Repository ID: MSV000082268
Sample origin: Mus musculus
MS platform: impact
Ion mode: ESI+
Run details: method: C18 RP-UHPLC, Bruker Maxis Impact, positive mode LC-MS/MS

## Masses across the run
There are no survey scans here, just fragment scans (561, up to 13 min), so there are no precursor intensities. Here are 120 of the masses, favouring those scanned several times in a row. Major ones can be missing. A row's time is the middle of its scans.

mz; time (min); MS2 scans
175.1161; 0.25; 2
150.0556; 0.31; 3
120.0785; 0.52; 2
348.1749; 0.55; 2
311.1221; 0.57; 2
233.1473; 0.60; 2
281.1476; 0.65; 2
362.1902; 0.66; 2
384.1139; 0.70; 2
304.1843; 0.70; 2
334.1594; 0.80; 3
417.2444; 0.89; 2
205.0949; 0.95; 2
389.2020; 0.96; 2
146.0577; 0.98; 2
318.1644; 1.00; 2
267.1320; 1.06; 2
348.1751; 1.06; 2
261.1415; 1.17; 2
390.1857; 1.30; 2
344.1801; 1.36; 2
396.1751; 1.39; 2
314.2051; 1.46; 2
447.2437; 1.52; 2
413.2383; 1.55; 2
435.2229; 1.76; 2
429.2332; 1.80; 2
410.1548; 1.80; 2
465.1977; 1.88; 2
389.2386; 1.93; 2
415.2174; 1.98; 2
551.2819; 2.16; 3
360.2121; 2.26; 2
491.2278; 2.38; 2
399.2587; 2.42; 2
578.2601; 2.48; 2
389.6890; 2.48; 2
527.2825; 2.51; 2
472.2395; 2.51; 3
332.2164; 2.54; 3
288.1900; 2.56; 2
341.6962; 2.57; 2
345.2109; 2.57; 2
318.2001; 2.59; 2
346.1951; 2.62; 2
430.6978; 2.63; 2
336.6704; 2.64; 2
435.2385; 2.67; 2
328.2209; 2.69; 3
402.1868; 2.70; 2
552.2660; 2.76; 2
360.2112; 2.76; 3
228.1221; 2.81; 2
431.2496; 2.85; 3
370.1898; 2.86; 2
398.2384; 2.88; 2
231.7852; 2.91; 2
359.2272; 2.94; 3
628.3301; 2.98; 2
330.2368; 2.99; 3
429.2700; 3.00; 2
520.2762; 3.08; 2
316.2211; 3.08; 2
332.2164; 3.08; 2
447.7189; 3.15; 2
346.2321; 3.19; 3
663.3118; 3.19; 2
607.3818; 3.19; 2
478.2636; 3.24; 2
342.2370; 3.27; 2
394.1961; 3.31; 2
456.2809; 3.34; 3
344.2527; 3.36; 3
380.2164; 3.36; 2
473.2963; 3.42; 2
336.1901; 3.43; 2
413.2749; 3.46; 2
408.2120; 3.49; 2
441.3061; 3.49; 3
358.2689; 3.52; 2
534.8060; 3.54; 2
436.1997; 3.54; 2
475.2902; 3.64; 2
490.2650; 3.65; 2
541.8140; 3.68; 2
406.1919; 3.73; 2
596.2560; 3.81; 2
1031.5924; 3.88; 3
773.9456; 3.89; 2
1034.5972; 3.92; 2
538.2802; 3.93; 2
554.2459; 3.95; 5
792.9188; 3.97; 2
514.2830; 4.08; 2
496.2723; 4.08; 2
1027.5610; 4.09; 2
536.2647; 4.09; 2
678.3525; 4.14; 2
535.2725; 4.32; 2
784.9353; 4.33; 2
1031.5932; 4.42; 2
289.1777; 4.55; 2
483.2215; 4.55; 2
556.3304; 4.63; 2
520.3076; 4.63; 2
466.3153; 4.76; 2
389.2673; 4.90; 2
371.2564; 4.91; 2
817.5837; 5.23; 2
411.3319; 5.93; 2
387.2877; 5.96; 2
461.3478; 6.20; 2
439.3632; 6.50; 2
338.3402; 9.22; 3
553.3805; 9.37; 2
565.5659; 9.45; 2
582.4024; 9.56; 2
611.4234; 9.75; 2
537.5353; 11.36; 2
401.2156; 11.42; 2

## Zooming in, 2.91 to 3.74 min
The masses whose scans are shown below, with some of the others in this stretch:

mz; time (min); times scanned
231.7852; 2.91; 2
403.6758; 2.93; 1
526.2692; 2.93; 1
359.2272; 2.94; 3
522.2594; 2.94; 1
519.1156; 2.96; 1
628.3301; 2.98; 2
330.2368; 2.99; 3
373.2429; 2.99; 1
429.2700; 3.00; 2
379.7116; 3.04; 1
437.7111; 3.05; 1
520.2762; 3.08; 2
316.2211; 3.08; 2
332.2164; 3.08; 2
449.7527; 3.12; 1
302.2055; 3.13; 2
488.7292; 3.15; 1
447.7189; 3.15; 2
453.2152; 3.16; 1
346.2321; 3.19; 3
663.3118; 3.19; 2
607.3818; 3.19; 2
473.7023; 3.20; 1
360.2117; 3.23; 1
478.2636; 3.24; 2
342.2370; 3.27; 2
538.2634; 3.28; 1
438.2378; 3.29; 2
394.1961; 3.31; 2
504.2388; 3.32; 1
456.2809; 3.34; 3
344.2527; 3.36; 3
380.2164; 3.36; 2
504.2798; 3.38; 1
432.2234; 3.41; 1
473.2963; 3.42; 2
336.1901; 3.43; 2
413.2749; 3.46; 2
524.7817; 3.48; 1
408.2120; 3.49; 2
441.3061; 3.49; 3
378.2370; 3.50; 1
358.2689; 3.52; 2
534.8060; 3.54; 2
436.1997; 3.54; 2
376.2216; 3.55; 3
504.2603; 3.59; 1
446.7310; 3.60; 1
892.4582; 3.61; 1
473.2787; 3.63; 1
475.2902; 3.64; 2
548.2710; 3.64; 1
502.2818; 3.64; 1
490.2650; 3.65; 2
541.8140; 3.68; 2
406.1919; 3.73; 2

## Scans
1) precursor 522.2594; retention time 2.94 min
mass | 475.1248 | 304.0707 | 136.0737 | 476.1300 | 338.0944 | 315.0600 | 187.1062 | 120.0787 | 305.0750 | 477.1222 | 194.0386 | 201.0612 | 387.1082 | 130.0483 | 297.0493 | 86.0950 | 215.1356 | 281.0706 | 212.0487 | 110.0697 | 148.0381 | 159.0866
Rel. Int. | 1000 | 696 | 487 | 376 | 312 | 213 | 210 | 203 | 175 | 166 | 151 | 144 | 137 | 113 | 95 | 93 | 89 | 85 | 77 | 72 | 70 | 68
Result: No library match. No formula scored well. Fragments with one fitting formula: 130.0483 C5H8NO3+, 86.0950 C5H12N+.

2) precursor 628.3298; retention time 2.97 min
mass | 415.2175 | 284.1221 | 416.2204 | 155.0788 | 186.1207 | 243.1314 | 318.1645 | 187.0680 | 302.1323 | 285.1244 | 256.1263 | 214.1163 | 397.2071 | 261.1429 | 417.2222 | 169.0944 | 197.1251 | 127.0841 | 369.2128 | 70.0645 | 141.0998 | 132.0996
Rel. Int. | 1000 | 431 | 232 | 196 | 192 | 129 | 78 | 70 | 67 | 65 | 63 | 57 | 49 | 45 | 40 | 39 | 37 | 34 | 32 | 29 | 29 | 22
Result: C27H46N7O10+; most likely C27H45N7O10 as [M+H]+. No structure assigned.
Assigned peaks:
  155.0788 = C7H11N2O2+
  186.1207 = C8H16N3O2+
  214.1163 = C9H16N3O3+
  415.2175 = C23H31N2O5+
Possible structures for C27H45N7O10 [M+H]+ (probability):
  CCC(C)C(NC(=O)C(CCC(=O)O)NC(=O)CNC(=O)C1CCCN1C(=O)C(NC(=O)C(N)CC(N)=O)C(C)C)C(=O)O (in silico): 0.08
  CC(C)CC(NC(=O)C(CCC(=O)O)NC(=O)CNC(=O)C1CCCN1C(=O)C(NC(=O)C(N)CC(N)=O)C(C)C)C(=O)O (in silico): 0.03
  none of these: 0.89

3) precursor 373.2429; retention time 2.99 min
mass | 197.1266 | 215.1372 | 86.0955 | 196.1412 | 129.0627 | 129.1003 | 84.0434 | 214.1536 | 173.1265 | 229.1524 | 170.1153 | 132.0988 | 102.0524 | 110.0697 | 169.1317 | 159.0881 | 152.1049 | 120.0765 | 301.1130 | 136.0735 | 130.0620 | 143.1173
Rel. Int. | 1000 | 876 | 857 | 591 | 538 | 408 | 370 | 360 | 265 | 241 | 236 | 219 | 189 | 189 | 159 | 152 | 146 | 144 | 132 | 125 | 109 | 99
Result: C17H33N4O5+; most likely C17H32N4O5 as [M+H]+. No structure assigned.
Assigned peaks:
  84.0434 = C4H6NO+
  86.0955 = C5H12N+
  110.0697 = C5H8N3+
  129.1003 = C6H13N2O+
  136.0735 = C8H10NO+
  143.1173 = C7H15N2O+
  152.1049 = C9H14NO+
  169.1317 = C9H17N2O+
  170.1153 = C9H16NO2+
  173.1265 = C8H17N2O2+
  196.1412 = C10H18N3O+
  197.1266 = C10H17N2O2+
  215.1372 = C10H19N2O3+
  229.1524 = C11H21N2O3+

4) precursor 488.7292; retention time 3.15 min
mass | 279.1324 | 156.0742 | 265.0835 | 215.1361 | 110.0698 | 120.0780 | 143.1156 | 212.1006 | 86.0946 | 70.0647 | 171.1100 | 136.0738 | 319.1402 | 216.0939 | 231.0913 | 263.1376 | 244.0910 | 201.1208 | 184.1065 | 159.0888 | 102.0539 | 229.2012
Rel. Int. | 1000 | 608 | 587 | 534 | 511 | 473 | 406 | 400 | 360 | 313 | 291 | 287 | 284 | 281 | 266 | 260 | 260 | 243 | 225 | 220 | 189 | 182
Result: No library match. No formula scored well. Fragments with one fitting formula: 102.0539 C4H8NO2+, 86.0946 C5H12N+, 70.0647 C4H8N+. Often a marker: 86.0946 (leucine or isoleucine immonium), 70.0647 (proline immonium); isomers are possible.

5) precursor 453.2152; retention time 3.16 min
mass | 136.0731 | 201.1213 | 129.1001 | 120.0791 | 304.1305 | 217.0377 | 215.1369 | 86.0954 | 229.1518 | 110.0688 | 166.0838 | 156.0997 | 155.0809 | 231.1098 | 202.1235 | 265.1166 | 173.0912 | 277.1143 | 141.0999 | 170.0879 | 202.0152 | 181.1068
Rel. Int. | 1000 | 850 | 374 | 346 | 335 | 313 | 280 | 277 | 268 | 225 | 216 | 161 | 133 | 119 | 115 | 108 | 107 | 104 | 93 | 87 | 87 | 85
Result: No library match. No formula scored well. Fragments with one fitting formula: 120.0791 C8H10N+, 86.0954 C5H12N+. Often a marker: 120.0791 (phenylalanine immonium), 86.0954 (leucine or isoleucine immonium); isomers are possible.

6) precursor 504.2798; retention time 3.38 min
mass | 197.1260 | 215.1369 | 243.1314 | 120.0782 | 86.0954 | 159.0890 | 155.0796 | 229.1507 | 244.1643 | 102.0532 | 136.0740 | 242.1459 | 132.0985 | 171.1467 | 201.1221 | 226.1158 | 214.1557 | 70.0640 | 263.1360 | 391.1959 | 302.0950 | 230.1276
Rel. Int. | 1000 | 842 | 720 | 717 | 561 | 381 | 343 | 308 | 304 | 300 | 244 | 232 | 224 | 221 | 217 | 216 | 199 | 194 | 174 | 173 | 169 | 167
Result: C25H38N5O6+; most likely C25H37N5O6 as [M+H]+. No structure assigned. A better scan would help confirm this.
Assigned peaks:
  70.0640 = C4H8N+
  86.0954 = C5H12N+
  102.0532 = C4H8NO2+
  120.0782 = C8H10N+
  136.0740 = C8H10NO+
  155.0796 = C7H11N2O2+
  159.0890 = C10H11N2+
  171.1467 = C9H19N2O+
  197.1260 = C10H17N2O2+
  201.1221 = C9H17N2O3+
  214.1557 = C15H20N+
  215.1369 = C10H19N2O3+
  226.1158 = C10H16N3O3+
  242.1459 = C11H20N3O3+
  243.1314 = C11H19N2O4+
  263.1360 = C14H19N2O3+

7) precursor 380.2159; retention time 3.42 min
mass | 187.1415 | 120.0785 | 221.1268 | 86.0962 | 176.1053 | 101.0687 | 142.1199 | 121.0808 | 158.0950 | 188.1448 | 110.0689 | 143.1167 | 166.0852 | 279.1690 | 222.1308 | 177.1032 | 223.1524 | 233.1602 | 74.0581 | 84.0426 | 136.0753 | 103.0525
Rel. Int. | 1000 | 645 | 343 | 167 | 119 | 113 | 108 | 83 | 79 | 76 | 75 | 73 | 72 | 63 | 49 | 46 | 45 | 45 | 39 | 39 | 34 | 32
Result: Tentatively Thr-Leu-Phe, CC(C)CC(NC(=O)C(N)C(C)O)C(=O)NC(Cc1ccccc1)C(=O)O or a related isomer (C19H29N3O5, [M+H]+). Class: Polypeptides.
Assigned peaks:
  86.0962 = C5H12N+
  101.0687 = C4H9N2O+
  110.0689 = C5H8N3+
  120.0785 = C8H10N+
  142.1199 = C8H16NO+
  143.1167 = C7H15N2O+
  158.0950 = C11H12N+
  166.0852 = C9H12NO2+
  176.1053 = C11H14NO+
  187.1415 = C9H19N2O2+
  221.1268 = C12H17N2O2+
  223.1524 = C10H23O5+
  279.1690 = C15H23N2O3+
Possible structures for C19H29N3O5 [M+H]+ (probability):
  Thr-Leu-Phe, CC(C)CC(NC(=O)C(N)C(C)O)C(=O)NC(Cc1ccccc1)C(=O)O: 0.10
  Thr-Phe-Leu, CC(C)CC(NC(=O)C(Cc1ccccc1)NC(=O)C(N)C(C)O)C(=O)O: 0.06
  Thr-Phe-Ile, CCC(C)C(NC(=O)C(Cc1ccccc1)NC(=O)C(N)C(C)O)C(=O)O: 0.04
  Thr-Ile-Phe, CCC(C)C(NC(=O)C(N)C(C)O)C(=O)NC(Cc1ccccc1)C(=O)O: 0.04
  none of these: 0.76

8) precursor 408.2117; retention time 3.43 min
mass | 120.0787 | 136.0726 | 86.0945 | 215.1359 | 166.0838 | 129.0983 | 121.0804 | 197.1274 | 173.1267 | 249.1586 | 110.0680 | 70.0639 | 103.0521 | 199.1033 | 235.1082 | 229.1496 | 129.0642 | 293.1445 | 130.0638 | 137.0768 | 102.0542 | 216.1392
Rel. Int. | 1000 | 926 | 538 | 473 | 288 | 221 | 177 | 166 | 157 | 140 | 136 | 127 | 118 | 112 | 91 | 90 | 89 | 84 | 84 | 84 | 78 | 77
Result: Tentatively Glu-Leu-Phe, CC(C)CC(NC(=O)C(N)CCC(=O)O)C(=O)NC(Cc1ccccc1)C(=O)O or a related isomer (C20H29N3O6, [M+H]+). Class: Polypeptides.
Assigned peaks:
  70.0639 = C4H8N+
  86.0945 = C5H12N+
  102.0542 = C4H8NO2+
  103.0521 = C8H7+
  120.0787 = C8H10N+
  129.0642 = C5H9N2O2+
  130.0638 = C9H8N+
  166.0838 = C9H12NO2+
  173.1267 = C8H17N2O2+
  197.1274 = C10H17N2O2+
  215.1359 = C10H19N2O3+
  235.1082 = C17H15O+
  249.1586 = C14H21N2O2+
  293.1445 = C15H21N2O4+

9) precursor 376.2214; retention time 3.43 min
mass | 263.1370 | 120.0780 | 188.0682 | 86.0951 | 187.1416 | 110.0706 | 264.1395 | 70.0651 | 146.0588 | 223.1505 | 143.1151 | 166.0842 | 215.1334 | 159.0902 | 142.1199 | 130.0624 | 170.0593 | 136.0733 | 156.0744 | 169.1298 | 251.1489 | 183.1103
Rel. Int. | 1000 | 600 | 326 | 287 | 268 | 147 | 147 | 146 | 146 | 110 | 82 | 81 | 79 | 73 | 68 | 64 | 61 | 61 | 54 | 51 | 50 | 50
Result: C20H30N3O4+; most likely C20H29N3O4 as [M+H]+. No structure assigned.
Assigned peaks:
  70.0651 = C4H8N+
  86.0951 = C5H12N+
  110.0706 = C5H8N3+
  130.0624 = C9H8N+
  136.0733 = C8H10NO+
  142.1199 = C8H16NO+
  143.1151 = C7H15N2O+
  146.0588 = C9H8NO+
  156.0744 = C6H10N3O2+
  159.0902 = C10H11N2+
  166.0842 = C9H12NO2+
  170.0593 = C11H8NO+
  183.1103 = C9H15N2O2+
  187.1416 = C9H19N2O2+
  188.0682 = C11H10NO2+
  263.1370 = C14H19N2O3+
Possible structures for C20H29N3O4 [M+H]+ (probability):
  Ile-Pro-Phe, CCC(C)C(N)C(=O)N1CCCC1C(=O)NC(Cc1ccccc1)C(=O)O: 0.23
  Ile-Phe-Pro, CCC(C)C(N)C(=O)NC(Cc1ccccc1)C(=O)N1CCCC1C(=O)O: 0.15
  Leu-Pro-Phe, CC(C)CC(N)C(=O)N1CCCC1C(=O)NC(Cc1ccccc1)C(=O)O: 0.14
  Leu-Phe-Pro, CC(C)CC(N)C(=O)NC(Cc1ccccc1)C(=O)N1CCCC1C(=O)O: 0.09
  none of these: 0.39

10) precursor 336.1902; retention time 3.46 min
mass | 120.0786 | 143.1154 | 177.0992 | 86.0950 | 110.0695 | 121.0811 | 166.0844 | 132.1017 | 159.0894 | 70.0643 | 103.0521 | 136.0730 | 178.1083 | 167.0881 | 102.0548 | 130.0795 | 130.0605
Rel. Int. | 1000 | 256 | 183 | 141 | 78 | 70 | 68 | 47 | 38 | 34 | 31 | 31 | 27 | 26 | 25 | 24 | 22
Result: Tentatively Gly-Leu-Phe, CC(C)CC(NC(=O)CN)C(=O)NC(Cc1ccccc1)C(=O)O or a related isomer (C17H25N3O4, [M+H]+).
Assigned peaks:
  86.0950 = C5H12N+
  110.0695 = C5H8N3+
  120.0786 = C8H10N+
  143.1154 = C7H15N2O+
  166.0844 = C9H12NO2+
  177.0992 = C10H13N2O+
Possible structures for C17H25N3O4 [M+H]+ (probability):
  Gly-Leu-Phe, CC(C)CC(NC(=O)CN)C(=O)NC(Cc1ccccc1)C(=O)O: 0.29
  Gly-Phe-Leu, CC(C)CC(NC(=O)C(Cc1ccccc1)NC(=O)CN)C(=O)O: 0.05
  Gly-Phe-Ile, CCC(C)C(NC(=O)C(Cc1ccccc1)NC(=O)CN)C(=O)O: 0.05
  Gly-Ile-Phe, CCC(C)C(NC(=O)CN)C(=O)NC(Cc1ccccc1)C(=O)O: 0.05
  none of these: 0.56

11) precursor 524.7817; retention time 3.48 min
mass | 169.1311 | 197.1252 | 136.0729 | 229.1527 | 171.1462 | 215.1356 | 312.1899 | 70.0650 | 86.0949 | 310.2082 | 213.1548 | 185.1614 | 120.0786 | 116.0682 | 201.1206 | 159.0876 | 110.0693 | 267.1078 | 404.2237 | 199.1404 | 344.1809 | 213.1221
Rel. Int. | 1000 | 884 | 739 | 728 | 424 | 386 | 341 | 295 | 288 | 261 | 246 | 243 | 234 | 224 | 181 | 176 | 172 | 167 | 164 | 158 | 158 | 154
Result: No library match. No formula scored well. Fragments with one fitting formula: 116.0682 C5H10NO2+, 86.0949 C5H12N+, 70.0650 C4H8N+. Often a marker: 86.0949 (leucine or isoleucine immonium), 70.0650 (proline immonium); isomers are possible.

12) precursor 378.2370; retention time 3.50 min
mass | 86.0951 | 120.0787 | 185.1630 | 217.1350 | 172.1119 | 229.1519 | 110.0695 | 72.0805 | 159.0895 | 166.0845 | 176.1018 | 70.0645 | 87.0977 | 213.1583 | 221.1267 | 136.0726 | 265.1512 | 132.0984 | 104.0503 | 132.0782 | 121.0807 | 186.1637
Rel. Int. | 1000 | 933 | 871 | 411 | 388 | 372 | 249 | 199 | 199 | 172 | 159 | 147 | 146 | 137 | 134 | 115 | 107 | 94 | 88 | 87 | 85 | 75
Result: C20H32N3O4+; most likely C20H31N3O4 as [M+H]+. No structure assigned. Class: Polypeptides.
Assigned peaks:
  70.0645 = C4H8N+
  72.0805 = C4H10N+
  86.0951 = C5H12N+
  110.0695 = C5H8N3+
  120.0787 = C8H10N+
  132.0782 = C9H10N+
  159.0895 = C10H11N2+
  166.0845 = C9H12NO2+
  176.1018 = C6H14N3O3+
  185.1630 = C10H21N2O+
  213.1583 = C11H21N2O2+
  221.1267 = C12H17N2O2+
  229.1519 = C11H21N2O3+
  265.1512 = C14H21N2O3+
Possible structures for C20H31N3O4 [M+H]+ (probability):
  Val-Leu-Phe, CC(C)CC(NC(=O)C(N)C(C)C)C(=O)NC(Cc1ccccc1)C(=O)O: 0.19
  Val-Ile-Phe, CCC(C)C(NC(=O)C(N)C(C)C)C(=O)NC(Cc1ccccc1)C(=O)O: 0.08
  none of these: 0.73

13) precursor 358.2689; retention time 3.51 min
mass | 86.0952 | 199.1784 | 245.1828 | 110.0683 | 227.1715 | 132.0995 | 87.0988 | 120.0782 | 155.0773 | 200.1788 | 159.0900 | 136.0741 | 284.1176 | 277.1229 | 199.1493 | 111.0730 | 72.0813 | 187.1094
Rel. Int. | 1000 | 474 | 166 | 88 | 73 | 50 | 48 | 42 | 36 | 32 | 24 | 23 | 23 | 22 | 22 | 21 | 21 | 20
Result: C18H36N3O4+; most likely C18H35N3O4 as [M+H]+. No structure assigned.
Assigned peaks:
  86.0952 = C5H12N+
  120.0782 = C8H10N+
  132.0995 = C6H14NO2+
  199.1784 = C11H23N2O+
  227.1715 = C12H23N2O2+
  245.1828 = C12H25N2O3+
Possible structures for C18H35N3O4 [M+H]+ (probability):
  Leu-leu-leu, CC(C)CC(N)C(=O)NC(CC(C)C)C(=O)NC(CC(C)C)C(=O)O: 0.15
  Ile-Ile-Ile, CCC(C)C(N)C(=O)NC(C(=O)NC(C(=O)O)C(C)CC)C(C)CC: 0.04
  none of these: 0.81

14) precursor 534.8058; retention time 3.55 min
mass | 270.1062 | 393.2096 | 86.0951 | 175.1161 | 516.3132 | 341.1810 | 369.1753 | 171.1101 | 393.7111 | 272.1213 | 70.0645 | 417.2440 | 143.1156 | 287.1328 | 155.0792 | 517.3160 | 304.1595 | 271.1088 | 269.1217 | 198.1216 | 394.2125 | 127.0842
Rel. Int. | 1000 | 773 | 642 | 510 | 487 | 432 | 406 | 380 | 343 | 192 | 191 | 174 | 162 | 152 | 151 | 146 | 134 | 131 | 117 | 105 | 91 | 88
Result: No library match. No formula scored well. Fragments with one fitting formula: 86.0951 C5H12N+, 70.0645 C4H8N+. Often a marker: 86.0951 (leucine or isoleucine immonium), 70.0645 (proline immonium); isomers are possible.

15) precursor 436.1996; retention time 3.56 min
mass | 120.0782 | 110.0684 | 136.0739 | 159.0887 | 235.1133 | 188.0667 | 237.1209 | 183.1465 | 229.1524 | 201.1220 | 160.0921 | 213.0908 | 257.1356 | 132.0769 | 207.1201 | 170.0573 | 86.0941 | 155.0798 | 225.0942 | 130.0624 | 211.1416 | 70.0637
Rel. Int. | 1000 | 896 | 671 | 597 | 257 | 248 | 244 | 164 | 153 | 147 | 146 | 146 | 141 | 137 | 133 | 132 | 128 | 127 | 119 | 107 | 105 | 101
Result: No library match. No formula scored well. Fragments with one fitting formula: 70.0637 C4H8N+.

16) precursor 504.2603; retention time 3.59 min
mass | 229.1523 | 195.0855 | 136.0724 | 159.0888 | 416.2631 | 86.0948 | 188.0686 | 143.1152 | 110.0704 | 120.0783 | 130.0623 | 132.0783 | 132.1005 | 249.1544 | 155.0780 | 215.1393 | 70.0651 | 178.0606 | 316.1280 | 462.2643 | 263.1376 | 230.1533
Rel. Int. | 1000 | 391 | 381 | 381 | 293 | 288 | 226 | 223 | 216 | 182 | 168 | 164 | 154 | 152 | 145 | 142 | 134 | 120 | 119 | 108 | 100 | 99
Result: Tentative composition C24H42NO8S+. The call may need more than this one scan.
Assigned peaks:
  188.0686 = C11H10NO2+
  195.0855 = C7H15O6+
  215.1393 = C15H19O+

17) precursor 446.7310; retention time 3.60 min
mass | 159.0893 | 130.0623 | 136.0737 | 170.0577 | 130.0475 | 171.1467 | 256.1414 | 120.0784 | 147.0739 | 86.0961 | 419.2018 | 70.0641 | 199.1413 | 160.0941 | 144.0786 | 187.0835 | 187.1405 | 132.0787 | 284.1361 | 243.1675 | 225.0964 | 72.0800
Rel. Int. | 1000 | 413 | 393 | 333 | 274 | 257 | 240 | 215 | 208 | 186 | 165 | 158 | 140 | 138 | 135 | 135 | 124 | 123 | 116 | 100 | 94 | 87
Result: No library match. No formula scored well. Fragments with one fitting formula: 147.0739 C5H11N2O3+, 86.0961 C5H12N+, 72.0800 C4H10N+, 70.0641 C4H8N+. Often a marker: 86.0961 (leucine or isoleucine immonium), 70.0641 (proline immonium); isomers are possible.

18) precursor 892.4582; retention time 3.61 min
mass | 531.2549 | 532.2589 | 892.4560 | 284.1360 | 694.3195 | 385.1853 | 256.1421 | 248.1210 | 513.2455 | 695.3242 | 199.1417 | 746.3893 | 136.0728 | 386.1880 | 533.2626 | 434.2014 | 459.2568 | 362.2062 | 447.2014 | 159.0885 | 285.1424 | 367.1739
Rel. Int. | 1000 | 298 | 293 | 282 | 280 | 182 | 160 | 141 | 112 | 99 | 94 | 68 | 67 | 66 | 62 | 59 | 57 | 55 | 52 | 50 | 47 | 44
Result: Likely CC(C)C(N)C(=O)NC(C(=O)NC(Cc1ccc(O)cc1)C(=O)N1CCCC1C(=O)NC(Cc1c[nH]c2ccccc12)C(=O)NC(C(=O)NC(CCC(N)=O)C(=O)O)C(C)O)C(C)C or a close isomer (C44H61N9O11, [M+H]+). Class: Polypeptides.
Assigned peaks:
  199.1417 = C10H19N2O2+
  256.1421 = C15H18N3O+
  284.1360 = C16H18N3O2+
  746.3893 = C38H52N9O7+
  892.4560 = C44H62N9O11+ precursor

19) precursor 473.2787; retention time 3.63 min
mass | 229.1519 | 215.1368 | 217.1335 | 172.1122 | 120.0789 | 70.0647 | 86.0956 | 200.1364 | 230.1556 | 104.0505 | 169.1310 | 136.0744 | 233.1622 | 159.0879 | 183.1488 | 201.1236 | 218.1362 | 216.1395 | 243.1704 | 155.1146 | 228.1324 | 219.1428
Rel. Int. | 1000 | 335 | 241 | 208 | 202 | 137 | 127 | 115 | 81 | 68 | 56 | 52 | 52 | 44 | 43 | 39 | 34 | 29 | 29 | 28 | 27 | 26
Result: Tentative composition C22H41N4O5S+.
Assigned peaks:
  70.0647 = C4H8N+
  86.0956 = C5H12N+
  104.0505 = C4H10NS+
  120.0789 = C8H10N+
  136.0744 = C8H10NO+
  169.1310 = C9H17N2O+
  172.1122 = C9H18NS+
  200.1364 = C9H18N3O2+
  215.1368 = C10H19N2O3+
  217.1335 = C10H21N2OS+
  229.1519 = C11H21N2O3+
  233.1622 = C14H21N2O+

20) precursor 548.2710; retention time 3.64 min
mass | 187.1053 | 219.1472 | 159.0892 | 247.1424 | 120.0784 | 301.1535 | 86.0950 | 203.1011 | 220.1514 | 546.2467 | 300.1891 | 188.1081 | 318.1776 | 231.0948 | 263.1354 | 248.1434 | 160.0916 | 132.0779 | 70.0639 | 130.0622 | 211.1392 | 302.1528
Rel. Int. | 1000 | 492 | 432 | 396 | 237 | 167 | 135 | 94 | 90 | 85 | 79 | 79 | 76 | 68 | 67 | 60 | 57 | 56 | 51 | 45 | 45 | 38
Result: C26H38N5O8+; most likely C26H37N5O8 as [M+H]+. No structure assigned. Class: Polypeptides.
Assigned peaks:
  70.0639 = C4H8N+
  86.0950 = C5H12N+
  120.0784 = C8H10N+
  159.0892 = C10H11N2+
  187.1053 = C8H15N2O3+
  203.1011 = C8H15N2O4+
  211.1392 = C6H19N4O4+
  219.1472 = C13H19N2O+
  231.0948 = C9H15N2O5+
  247.1424 = C14H19N2O2+
  263.1354 = C14H19N2O3+
  300.1891 = C14H26N3O4+
  318.1776 = C17H24N3O3+

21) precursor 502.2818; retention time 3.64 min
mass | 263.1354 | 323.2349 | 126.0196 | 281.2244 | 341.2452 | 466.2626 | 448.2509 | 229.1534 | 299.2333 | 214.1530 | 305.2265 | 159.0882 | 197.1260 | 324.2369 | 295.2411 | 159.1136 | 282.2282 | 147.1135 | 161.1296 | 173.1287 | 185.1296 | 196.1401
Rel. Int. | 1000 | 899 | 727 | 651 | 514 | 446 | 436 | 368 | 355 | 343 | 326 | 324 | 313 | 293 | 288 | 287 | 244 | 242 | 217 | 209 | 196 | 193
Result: C25H44NO7S+; most likely C25H43NO7S as [M+H]+. No structure assigned. Class: Steroids and steroid derivatives.
Assigned peaks:
  126.0196 = C2H8NO3S+
  161.1296 = C12H17+
  185.1296 = C14H17+
  281.2244 = C18H33S+
  295.2411 = C19H35S+
  299.2333 = C21H31O+
Possible structures for C25H43NO7S [M+H]+ (probability):
  CC(CC(=O)NCCS(=O)(=O)O)C1CCC2C3C(O)C(O)C4CC(O)CCC4(C)C3CCC12C (in silico): 0.21
  CC12CCC(O)CC1CC(O)C1C2CC(O)C2(C)C(CCCC(=O)NCCS(=O)(=O)O)CCC12: 0.05
  CC(CC(=O)NCCS(=O)(=O)O)C1CCC2C3C(O)CC4CC(O)CCC4(C)C3CC(O)C12C: 0.03
  none of these: 0.71

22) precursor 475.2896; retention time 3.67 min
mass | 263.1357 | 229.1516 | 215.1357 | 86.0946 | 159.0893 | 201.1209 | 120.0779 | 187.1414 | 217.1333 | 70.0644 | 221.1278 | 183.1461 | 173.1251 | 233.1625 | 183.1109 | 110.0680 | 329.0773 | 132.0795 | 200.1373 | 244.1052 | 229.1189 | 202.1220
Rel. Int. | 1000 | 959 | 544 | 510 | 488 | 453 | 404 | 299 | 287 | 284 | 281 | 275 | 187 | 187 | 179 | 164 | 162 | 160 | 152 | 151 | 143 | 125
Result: Tentative composition C25H39N4O5+.
Assigned peaks:
  70.0644 = C4H8N+
  86.0946 = C5H12N+
  132.0795 = C9H10N+
  159.0893 = C10H11N2+
  173.1251 = C8H17N2O2+
  183.1109 = C9H15N2O2+
  183.1461 = C10H19N2O+
  187.1414 = C9H19N2O2+
  200.1373 = C9H18N3O2+
  201.1209 = C9H17N2O3+
  215.1357 = C10H19N2O3+
  229.1189 = C15H17O2+
  229.1516 = C11H21N2O3+
  233.1625 = C14H21N2O+
  244.1052 = C13H14N3O2+
  263.1357 = C14H19N2O3+

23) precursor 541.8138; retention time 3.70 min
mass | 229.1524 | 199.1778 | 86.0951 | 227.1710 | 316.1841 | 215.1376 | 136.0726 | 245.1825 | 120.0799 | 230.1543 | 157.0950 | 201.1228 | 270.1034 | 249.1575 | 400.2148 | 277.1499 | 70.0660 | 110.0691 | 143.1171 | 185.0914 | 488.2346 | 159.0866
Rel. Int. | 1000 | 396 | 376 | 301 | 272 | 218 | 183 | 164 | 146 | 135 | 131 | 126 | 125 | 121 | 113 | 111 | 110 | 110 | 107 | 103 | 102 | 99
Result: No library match. No formula scored well. Fragments with one fitting formula: 143.1171 C7H15N2O+, 120.0799 C8H10N+, 86.0951 C5H12N+. Often a marker: 86.0951 (leucine or isoleucine immonium); isomers are possible.

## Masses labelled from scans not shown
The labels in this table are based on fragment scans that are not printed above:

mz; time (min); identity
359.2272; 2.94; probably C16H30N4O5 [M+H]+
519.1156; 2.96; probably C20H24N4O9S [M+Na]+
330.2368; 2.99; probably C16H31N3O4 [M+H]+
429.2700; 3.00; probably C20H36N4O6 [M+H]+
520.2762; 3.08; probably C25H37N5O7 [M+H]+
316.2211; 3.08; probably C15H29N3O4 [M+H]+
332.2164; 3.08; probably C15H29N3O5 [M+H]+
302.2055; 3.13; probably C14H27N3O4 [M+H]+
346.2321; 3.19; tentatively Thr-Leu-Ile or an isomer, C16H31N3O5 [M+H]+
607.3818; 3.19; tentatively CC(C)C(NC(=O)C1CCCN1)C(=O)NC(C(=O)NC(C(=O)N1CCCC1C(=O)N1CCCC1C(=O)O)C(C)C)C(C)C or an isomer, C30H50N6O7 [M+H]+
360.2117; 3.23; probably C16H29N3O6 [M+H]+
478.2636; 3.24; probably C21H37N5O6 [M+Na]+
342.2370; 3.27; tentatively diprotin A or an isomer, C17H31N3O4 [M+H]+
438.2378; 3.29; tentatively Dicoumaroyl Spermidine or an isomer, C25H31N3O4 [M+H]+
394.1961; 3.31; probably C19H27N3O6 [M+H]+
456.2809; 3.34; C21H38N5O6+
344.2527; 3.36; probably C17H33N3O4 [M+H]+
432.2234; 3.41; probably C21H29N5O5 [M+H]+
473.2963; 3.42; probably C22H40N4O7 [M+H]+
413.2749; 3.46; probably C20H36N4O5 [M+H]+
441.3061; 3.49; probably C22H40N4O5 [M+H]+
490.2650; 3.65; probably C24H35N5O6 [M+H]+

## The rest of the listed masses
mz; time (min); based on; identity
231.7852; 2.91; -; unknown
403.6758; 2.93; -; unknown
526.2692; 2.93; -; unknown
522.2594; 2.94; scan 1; unknown
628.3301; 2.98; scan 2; probably C27H45N7O10 [M+H]+
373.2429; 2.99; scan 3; probably C17H32N4O5 [M+H]+
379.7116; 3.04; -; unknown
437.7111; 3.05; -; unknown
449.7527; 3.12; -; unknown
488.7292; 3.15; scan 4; unknown
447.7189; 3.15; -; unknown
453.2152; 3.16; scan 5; unknown
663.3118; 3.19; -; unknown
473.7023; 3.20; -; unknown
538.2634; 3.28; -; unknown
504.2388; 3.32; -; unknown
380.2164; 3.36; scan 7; tentatively Thr-Leu-Phe or an isomer, C19H29N3O5 [M+H]+
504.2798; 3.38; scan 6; probably C25H37N5O6 [M+H]+
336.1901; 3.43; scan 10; tentatively Gly-Leu-Phe or an isomer, C17H25N3O4 [M+H]+
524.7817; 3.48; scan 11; unknown
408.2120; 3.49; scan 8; tentatively Glu-Leu-Phe or an isomer, C20H29N3O6 [M+H]+
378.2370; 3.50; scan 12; probably C20H31N3O4 [M+H]+
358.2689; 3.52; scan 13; probably C18H35N3O4 [M+H]+
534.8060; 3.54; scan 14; unknown
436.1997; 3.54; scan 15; unknown
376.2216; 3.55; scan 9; probably C20H29N3O4 [M+H]+
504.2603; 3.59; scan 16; tentatively C24H42NO8S+
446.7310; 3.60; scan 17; unknown
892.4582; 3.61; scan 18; likely CC(C)C(N)C(=O)NC(C(=O)NC(Cc1ccc(O)cc1)C(=O)N1CCCC1C(=O)NC(Cc1c[nH]c2ccccc12)C(=O)NC(C(=O)NC(CCC(N)=O)C(=O)O)C(C)O)C(C)C or an isomer, C44H61N9O11 [M+H]+
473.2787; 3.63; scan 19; tentatively C22H41N4O5S+
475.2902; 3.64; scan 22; tentatively C25H39N4O5+
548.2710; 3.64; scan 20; probably C26H37N5O8 [M+H]+
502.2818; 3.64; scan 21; probably C25H43NO7S [M+H]+
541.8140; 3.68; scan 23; unknown
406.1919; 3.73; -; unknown